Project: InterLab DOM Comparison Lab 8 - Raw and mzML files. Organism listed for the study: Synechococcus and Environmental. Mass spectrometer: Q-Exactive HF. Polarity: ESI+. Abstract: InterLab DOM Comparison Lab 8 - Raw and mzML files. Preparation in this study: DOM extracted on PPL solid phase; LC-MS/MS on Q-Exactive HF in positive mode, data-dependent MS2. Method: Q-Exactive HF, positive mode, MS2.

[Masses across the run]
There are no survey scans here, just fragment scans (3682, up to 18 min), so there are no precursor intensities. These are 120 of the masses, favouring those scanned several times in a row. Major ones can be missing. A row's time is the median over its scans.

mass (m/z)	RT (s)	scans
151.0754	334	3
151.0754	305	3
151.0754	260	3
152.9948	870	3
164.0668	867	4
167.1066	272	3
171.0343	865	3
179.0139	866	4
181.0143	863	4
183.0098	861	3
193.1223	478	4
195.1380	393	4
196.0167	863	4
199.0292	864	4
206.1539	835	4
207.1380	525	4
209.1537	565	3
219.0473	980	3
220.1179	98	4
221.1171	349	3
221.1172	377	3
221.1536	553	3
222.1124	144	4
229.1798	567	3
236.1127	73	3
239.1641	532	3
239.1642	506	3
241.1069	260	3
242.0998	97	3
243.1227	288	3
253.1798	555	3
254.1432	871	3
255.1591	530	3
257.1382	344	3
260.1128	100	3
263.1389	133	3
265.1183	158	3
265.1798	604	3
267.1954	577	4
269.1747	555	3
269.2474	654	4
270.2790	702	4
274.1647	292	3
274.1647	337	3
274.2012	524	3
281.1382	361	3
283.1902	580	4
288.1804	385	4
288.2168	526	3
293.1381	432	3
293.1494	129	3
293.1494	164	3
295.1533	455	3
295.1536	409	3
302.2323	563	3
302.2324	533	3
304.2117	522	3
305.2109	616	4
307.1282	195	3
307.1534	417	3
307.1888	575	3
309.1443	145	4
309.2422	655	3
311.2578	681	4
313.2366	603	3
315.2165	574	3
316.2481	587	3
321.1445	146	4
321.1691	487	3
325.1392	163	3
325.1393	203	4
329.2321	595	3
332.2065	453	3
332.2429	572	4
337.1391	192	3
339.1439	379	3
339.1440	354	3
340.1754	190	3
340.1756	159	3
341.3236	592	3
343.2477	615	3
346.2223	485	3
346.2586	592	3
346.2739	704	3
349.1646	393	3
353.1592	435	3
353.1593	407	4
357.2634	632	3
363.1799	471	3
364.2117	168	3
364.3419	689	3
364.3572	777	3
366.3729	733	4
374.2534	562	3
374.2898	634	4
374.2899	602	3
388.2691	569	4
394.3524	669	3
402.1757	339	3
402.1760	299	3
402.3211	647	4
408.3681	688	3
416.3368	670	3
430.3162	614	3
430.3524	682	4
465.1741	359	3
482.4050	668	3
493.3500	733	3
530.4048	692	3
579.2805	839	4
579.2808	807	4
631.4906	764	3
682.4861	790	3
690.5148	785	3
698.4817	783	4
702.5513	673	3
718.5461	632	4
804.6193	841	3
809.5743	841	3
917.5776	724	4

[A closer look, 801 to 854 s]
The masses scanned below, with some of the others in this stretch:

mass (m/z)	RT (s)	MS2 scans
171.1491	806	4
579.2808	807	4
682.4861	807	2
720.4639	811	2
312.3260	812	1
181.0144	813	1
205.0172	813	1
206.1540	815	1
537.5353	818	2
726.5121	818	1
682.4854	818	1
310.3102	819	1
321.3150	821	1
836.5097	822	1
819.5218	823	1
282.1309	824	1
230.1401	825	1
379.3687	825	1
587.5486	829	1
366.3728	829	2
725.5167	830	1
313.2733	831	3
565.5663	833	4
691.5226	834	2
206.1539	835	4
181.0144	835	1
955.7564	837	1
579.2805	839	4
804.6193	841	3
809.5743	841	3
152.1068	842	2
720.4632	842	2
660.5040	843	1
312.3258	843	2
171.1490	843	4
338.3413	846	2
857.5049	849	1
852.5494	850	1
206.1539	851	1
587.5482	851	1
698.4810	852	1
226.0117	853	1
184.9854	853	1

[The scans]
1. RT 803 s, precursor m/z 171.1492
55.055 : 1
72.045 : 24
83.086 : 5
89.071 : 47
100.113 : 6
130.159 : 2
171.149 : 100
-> C9H19N2O+; most likely C9H18N2O as [M+H]+. No structure assigned. Confidence 0.90.
Peak formulas, by exact mass: 72.045 C3H6NO+; 83.086 C6H11+; 89.071 C3H9N2O+; 100.113 C6H14N+; 171.149 C9H19N2O+ (precursor)
Structure candidates for C9H18N2O [M+H]+, most likely first: 3-Cyclohexyl-1,1-dimethylurea, CN(C)C(=O)NC1CCCCC1, p=0.28; not listed, p=0.72

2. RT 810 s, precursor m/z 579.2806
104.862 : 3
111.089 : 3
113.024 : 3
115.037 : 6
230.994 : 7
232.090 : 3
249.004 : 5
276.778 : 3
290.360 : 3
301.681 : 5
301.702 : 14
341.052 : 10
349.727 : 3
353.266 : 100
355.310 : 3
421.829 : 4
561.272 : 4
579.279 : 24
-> Probably SQMG 16:0, C25H48O11S, as [M+Na]+. Confidence 0.70.
Peak formulas, by exact mass: 115.037 C3H8NaO3+; 341.052 C9H18NaO10S+; 353.266 C19H38NaO4+; 561.272 C25H46NaO10S+; 579.279 C25H48NaO11S+ (precursor)

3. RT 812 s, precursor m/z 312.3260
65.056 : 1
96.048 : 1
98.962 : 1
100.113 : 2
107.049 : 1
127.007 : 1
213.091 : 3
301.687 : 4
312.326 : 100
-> Fragments with one fitting formula: 107.049 C7H7O+, 100.113 C6H14N+.

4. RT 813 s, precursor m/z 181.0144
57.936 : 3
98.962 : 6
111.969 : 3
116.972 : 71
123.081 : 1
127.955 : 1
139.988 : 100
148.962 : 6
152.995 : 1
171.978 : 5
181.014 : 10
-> Likely inorganic or metal-containing ion. Confidence 0.80.

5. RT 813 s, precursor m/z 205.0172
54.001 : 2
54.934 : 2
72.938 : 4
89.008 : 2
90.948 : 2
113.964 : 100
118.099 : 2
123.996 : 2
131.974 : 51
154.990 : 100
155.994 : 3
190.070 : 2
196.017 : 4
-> Probably not a sample metabolite as such: iron adduct ion, FeC7H9N4+. Confidence 0.87.

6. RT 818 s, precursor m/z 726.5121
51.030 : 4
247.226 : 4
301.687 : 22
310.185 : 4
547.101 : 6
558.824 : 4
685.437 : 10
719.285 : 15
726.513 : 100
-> Tentative composition C38H73NNaO10+. This scan alone may not settle the call.

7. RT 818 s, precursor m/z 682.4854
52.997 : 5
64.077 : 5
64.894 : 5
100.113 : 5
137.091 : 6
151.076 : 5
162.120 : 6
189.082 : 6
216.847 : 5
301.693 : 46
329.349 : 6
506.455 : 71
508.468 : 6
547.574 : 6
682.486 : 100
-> C36H69NNaO9+; most likely C36H69NO9 as [M+Na]+. No structure assigned. Confidence 0.92. Likely class: Sphingolipids. Another ion of the same compound would help confirm this.
Peak formulas, by exact mass: 100.113 C6H14N+; 151.076 C9H11O2+; 506.455 C30H61NNaO3+; 682.486 C36H69NNaO9+ (precursor)

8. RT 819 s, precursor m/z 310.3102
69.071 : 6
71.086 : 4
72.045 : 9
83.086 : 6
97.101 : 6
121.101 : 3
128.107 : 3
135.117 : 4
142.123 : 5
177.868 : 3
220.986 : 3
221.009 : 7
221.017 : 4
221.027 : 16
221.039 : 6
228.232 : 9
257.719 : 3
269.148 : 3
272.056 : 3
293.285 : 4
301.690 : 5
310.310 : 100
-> Tentative composition C20H40NO+. May be an in-source fragment.

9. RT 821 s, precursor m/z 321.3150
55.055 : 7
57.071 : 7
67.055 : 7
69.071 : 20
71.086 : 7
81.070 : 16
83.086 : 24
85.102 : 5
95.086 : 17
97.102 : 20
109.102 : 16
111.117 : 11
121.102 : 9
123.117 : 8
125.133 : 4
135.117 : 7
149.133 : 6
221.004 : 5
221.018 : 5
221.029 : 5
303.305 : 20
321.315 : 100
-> C22H41O+; most likely C22H42O2 as [M+H-H2O]+. No structure assigned. Confidence 0.89.
Peak formulas, by exact mass: 55.055 C4H7+; 57.071 C4H9+; 67.055 C5H7+; 69.071 C5H9+; 71.086 C5H11+; 81.070 C6H9+; 83.086 C6H11+; 85.102 C6H13+; 95.086 C7H11+; 97.102 C7H13+; 109.102 C8H13+; 111.117 C8H15+; 121.102 C9H13+; 123.117 C9H15+; 125.133 C9H17+; 135.117 C10H15+; 149.133 C11H17+; 303.305 C22H39+; 321.315 C22H41O+ (precursor)

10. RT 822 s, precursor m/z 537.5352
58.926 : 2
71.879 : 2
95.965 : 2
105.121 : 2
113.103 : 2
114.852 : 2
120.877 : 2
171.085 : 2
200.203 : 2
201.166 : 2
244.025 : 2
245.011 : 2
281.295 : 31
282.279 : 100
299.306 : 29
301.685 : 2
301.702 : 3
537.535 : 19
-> [M+H]+ of C34H68N2O2; probably N-[2-(hexadecanoylamino)ethyl]hexadecanamide, CCCCCCCCCCCCCCCC(=O)NCCNC(=O)CCCCCCCCCCCCCCC or a near isomer. Confidence 0.72. Likely class: Fatty Acyls.
Peak formulas, by exact mass: 281.295 C18H37N2+; 282.279 C18H36NO+; 299.306 C18H39N2O+; 537.535 C34H69N2O2+ (precursor)

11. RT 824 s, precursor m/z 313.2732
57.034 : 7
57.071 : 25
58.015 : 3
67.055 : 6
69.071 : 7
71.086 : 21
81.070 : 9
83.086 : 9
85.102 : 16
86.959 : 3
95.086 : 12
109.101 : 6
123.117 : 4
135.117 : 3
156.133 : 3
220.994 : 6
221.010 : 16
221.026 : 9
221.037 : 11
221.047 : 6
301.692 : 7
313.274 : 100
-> Probably MG 16:0, C19H38O4, as [M+H-H2O]+. Confidence 0.85.
Peak formulas, by exact mass: 57.034 C3H5O+; 57.071 C4H9+; 67.055 C5H7+; 69.071 C5H9+; 71.086 C5H11+; 81.070 C6H9+; 83.086 C6H11+; 85.102 C6H13+; 95.086 C7H11+; 109.101 C8H13+; 123.117 C9H15+; 135.117 C10H15+; 313.274 C19H37O3+ (precursor)

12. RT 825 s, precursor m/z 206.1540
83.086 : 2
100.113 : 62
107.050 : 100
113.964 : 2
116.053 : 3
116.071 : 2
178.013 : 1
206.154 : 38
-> C13H20NO+; most likely C13H19NO as [M+H]+. No structure assigned. Confidence 0.98.
Peak formulas, by exact mass: 100.113 C6H14N+; 107.050 C7H7O+; 206.154 C13H20NO+ (precursor)
Structure candidates for C13H19NO [M+H]+, most likely first: 2-[(cyclohexylamino)methyl]phenol, Oc1ccccc1CNC1CCCCC1, p=0.46; not listed, p=0.54

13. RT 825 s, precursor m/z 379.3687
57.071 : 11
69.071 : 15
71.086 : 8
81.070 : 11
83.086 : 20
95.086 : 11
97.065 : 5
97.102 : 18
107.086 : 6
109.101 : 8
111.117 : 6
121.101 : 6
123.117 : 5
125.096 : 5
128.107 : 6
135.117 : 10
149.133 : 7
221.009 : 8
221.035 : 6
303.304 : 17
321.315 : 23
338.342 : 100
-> Fragments with one fitting formula: 149.133 C11H17+, 135.117 C10H15+, 128.107 C7H14NO+, 123.117 C9H15+, 121.101 C9H13+, 111.117 C8H15+, 109.101 C8H13+, 107.086 C8H11+, 97.102 C7H13+, 95.086 C7H11+, 83.086 C6H11+, 81.070 C6H9+, 71.086 C5H11+. Ranked ion formulas (unconfirmed): C24H47N2O+ 0.46.

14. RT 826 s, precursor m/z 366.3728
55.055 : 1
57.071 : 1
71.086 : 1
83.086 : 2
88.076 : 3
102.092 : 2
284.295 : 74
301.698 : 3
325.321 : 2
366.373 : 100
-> [M+H]+ of C24H47NO; probably N-cyclohexyloctadecanamide, CCCCCCCCCCCCCCCCCC(=O)NC1CCCCC1 or a near isomer. Confidence 0.70.
Peak formulas, by exact mass: 284.295 C18H38NO+; 366.373 C24H48NO+ (precursor)

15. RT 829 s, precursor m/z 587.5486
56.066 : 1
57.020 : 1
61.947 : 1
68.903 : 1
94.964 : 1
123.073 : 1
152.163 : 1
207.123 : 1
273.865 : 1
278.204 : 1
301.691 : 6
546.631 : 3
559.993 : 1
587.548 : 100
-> The ion is C36H72N2NaO2+. Another ion of the same compound would help confirm this.

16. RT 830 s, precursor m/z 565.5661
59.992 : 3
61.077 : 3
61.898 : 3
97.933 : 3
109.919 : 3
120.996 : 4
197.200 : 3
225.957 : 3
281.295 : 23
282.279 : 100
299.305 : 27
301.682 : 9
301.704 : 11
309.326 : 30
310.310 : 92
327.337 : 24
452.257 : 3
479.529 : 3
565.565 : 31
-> [M+H]+ of C36H72N2O2; probably N-[2-(hexadecanoylamino)ethyl]octadecanamide, CCCCCCCCCCCCCCCCCC(=O)NCCNC(=O)CCCCCCCCCCCCCCC or a near isomer. Confidence 0.72.
Peak formulas, by exact mass: 281.295 C18H37N2+; 282.279 C18H36NO+; 309.326 C20H41N2+; 310.310 C20H40NO+; 327.337 C20H43N2O+; 565.565 C36H73N2O2+ (precursor)

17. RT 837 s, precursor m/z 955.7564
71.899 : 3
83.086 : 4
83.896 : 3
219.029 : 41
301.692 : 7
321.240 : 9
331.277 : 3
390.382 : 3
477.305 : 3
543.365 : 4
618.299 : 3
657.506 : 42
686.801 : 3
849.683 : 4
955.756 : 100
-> Tentative composition C57H104NaO9+.
Peak formulas, by exact mass: 83.086 C6H11+; 219.029 C11H7O5+; 321.240 C18H34NaO3+; 477.305 C22H46NaO9+; 657.506 C39H70NaO6+; 955.756 C57H104NaO9+ (precursor)

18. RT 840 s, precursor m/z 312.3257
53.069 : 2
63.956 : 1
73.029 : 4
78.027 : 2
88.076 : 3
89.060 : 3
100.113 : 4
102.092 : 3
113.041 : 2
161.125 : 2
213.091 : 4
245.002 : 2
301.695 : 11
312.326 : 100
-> Tentative composition C20H42NO+. This scan alone may not settle the call.

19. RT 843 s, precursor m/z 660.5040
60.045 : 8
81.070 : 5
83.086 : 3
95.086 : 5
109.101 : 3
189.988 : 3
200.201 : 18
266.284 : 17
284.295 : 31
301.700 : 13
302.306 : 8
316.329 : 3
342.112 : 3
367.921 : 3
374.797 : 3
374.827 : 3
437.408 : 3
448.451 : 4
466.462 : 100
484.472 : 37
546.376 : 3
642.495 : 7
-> C36H70NO9+; most likely C36H69NO9 as [M+H]+. No structure assigned. Confidence 0.98. Likely class: Sphingolipids.
Peak formulas, by exact mass: 60.045 C2H6NO+; 81.070 C6H9+; 95.086 C7H11+; 200.201 C12H26NO+; 266.284 C18H36N+; 284.295 C18H38NO+; 302.306 C18H40NO2+; 448.451 C30H58NO+; 466.462 C30H60NO2+; 642.495 C36H68NO8+
Structure candidates for C36H69NO9 [M+H]+, most likely first: CCCCCCCCCCCCCCCC(O)C(COC1OC(C(=O)O)C(O)C(O)C1O)NC(=O)CCCCCCCCCCC (in silico), p=0.20; not listed, p=0.80

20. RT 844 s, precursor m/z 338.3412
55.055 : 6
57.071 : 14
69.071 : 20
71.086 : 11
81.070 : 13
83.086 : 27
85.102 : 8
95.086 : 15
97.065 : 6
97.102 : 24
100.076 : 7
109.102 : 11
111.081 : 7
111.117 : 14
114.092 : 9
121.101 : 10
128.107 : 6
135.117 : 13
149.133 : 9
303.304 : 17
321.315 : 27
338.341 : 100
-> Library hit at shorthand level: FA 22:1 amide | C22H43NO | [M+H]+. The chain is known only by its carbons and double bonds. Compound class: fatty acid amide.
Peak formulas, by exact mass: 55.055 C4H7+; 57.071 C4H9+; 69.071 C5H9+; 71.086 C5H11+; 81.070 C6H9+; 83.086 C6H11+; 85.102 C6H13+; 95.086 C7H11+; 97.065 C6H9O+; 97.102 C7H13+; 100.076 C5H10NO+; 109.102 C8H13+; 111.081 C7H11O+; 111.117 C8H15+; 114.092 C6H12NO+; 121.101 C9H13+; 128.107 C7H14NO+; 135.117 C10H15+; 149.133 C11H17+; 303.304 C22H39+; 321.315 C22H41O+; 338.341 C22H44NO+ (precursor)

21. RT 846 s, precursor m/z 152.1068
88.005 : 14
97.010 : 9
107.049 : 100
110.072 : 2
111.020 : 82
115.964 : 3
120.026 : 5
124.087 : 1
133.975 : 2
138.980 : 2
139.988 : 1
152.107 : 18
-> Tentative composition C9H14NO+. Confidence 0.89.
Peak formulas, by exact mass: 107.049 C7H7O+; 152.107 C9H14NO+ (precursor)

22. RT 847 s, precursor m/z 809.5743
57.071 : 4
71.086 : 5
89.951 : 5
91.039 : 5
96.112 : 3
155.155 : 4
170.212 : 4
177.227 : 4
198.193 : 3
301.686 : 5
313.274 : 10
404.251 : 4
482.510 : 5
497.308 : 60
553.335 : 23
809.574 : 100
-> Tentative composition C44H82NaO11+. Confidence 0.53.
Peak formulas, by exact mass: 57.071 C4H9+; 71.086 C5H11+; 91.039 C3H7O3+; 313.274 C19H37O3+; 497.308 C25H46NaO8+; 553.335 C28H50NaO9+; 809.574 C44H82NaO11+ (precursor)

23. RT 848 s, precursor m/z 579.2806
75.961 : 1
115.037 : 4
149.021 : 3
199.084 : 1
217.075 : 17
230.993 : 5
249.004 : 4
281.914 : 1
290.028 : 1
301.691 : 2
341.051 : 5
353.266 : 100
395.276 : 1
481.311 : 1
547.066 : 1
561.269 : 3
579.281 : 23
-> Probably SQMG 16:0, C25H48O11S, as [M+Na]+. Confidence 0.72.
Peak formulas, by exact mass: 353.266 C19H38NaO4+; 579.281 C25H48NaO11S+ (precursor)

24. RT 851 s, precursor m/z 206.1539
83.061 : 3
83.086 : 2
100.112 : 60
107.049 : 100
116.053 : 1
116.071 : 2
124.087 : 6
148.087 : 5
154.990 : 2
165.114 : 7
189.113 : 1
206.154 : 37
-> C13H20NO+; most likely C13H19NO as [M+H]+. No structure assigned. Confidence 0.97.
Peak formulas, by exact mass: 100.112 C6H14N+; 107.049 C7H7O+; 206.154 C13H20NO+ (precursor)
Structure candidates for C13H19NO [M+H]+, most likely first: 2-[(cyclohexylamino)methyl]phenol, Oc1ccccc1CNC1CCCCC1, p=0.46; not listed, p=0.54

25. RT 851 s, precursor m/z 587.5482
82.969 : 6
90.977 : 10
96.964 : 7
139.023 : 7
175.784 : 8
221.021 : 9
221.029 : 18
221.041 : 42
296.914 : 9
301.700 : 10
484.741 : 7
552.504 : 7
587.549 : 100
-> The ion is C36H72N2NaO2+. Another ion of the same compound would help confirm this.

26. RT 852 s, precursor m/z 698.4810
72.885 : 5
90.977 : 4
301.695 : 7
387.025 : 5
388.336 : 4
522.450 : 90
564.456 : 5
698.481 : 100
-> C36H69NNaO10+; most likely C36H69NO10 as [M+Na]+. No structure assigned. Another ion of the same compound would help confirm this. Confidence 0.90.
Peak formulas, by exact mass: 522.450 C30H61NNaO4+; 698.481 C36H69NNaO10+ (precursor)

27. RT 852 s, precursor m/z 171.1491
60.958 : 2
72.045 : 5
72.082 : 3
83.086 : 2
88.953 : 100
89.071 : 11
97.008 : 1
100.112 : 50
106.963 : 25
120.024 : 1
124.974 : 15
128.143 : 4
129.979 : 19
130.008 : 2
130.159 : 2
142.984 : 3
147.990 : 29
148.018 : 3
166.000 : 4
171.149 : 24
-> Tentative composition C9H19N2O+. Some main peaks are unassigned, so the spectrum may be mixed.

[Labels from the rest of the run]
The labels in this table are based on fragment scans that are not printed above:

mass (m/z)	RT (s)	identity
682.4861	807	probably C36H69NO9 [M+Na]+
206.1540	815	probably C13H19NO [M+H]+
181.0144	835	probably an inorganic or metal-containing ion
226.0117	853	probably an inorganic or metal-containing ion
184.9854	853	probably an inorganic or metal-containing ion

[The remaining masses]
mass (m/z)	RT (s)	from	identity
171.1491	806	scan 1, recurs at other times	probably C9H18N2O [M+H]+ (perhaps background, or a peak's tail)
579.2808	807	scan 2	likely SQMG 16:0, C25H48O11S [M+Na]+
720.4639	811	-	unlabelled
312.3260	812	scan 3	unlabelled
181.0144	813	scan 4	probably an inorganic or metal-containing ion
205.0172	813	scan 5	probably an iron adduct ion
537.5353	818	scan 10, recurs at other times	likely N-[2-(hexadecanoylamino)ethyl]hexadecanamide or an isomer, C34H68N2O2 [M+H]+, usually a lab contaminant (perhaps background, or a peak's tail)
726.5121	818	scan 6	tentatively C38H73NNaO10+
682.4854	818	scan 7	probably C36H69NO9 [M+Na]+
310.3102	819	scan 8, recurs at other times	tentatively C20H40NO+ (perhaps background, or a peak's tail)
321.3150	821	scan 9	probably C22H42O2 [M+H-H2O]+
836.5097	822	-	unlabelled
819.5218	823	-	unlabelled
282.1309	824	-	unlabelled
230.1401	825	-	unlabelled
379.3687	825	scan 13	unlabelled
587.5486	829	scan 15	probably C36H72N2NaO2+
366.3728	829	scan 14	likely N-cyclohexyloctadecanamide or an isomer, C24H47NO [M+H]+, usually a lab contaminant
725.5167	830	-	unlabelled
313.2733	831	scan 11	likely MG 16:0, C19H38O4 [M+H-H2O]+
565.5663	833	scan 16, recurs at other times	likely N-[2-(hexadecanoylamino)ethyl]octadecanamide or an isomer, C36H72N2O2 [M+H]+, usually a lab contaminant (perhaps background, or a peak's tail)
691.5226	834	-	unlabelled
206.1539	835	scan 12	probably C13H19NO [M+H]+
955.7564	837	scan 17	tentatively C57H104NaO9+
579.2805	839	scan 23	likely SQMG 16:0, C25H48O11S [M+Na]+
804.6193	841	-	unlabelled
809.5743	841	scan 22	tentatively C44H82NaO11+
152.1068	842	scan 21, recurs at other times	tentatively C9H14NO+ (perhaps background, or a peak's tail)
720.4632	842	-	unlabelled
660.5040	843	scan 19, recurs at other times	probably C36H69NO9 [M+H]+ (perhaps background, or a peak's tail)
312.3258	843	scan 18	tentatively C20H42NO+
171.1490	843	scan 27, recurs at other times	tentatively C9H19N2O+ (the spectrum may be mixed) (perhaps background, or a peak's tail)
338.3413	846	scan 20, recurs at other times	putatively FA 22:1 amide, C22H43NO [M+H]+, usually a lab contaminant (perhaps background, or a peak's tail)
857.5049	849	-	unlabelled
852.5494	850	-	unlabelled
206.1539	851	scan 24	probably C13H19NO [M+H]+
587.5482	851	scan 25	probably C36H72N2NaO2+
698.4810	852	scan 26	probably C36H69NO10 [M+Na]+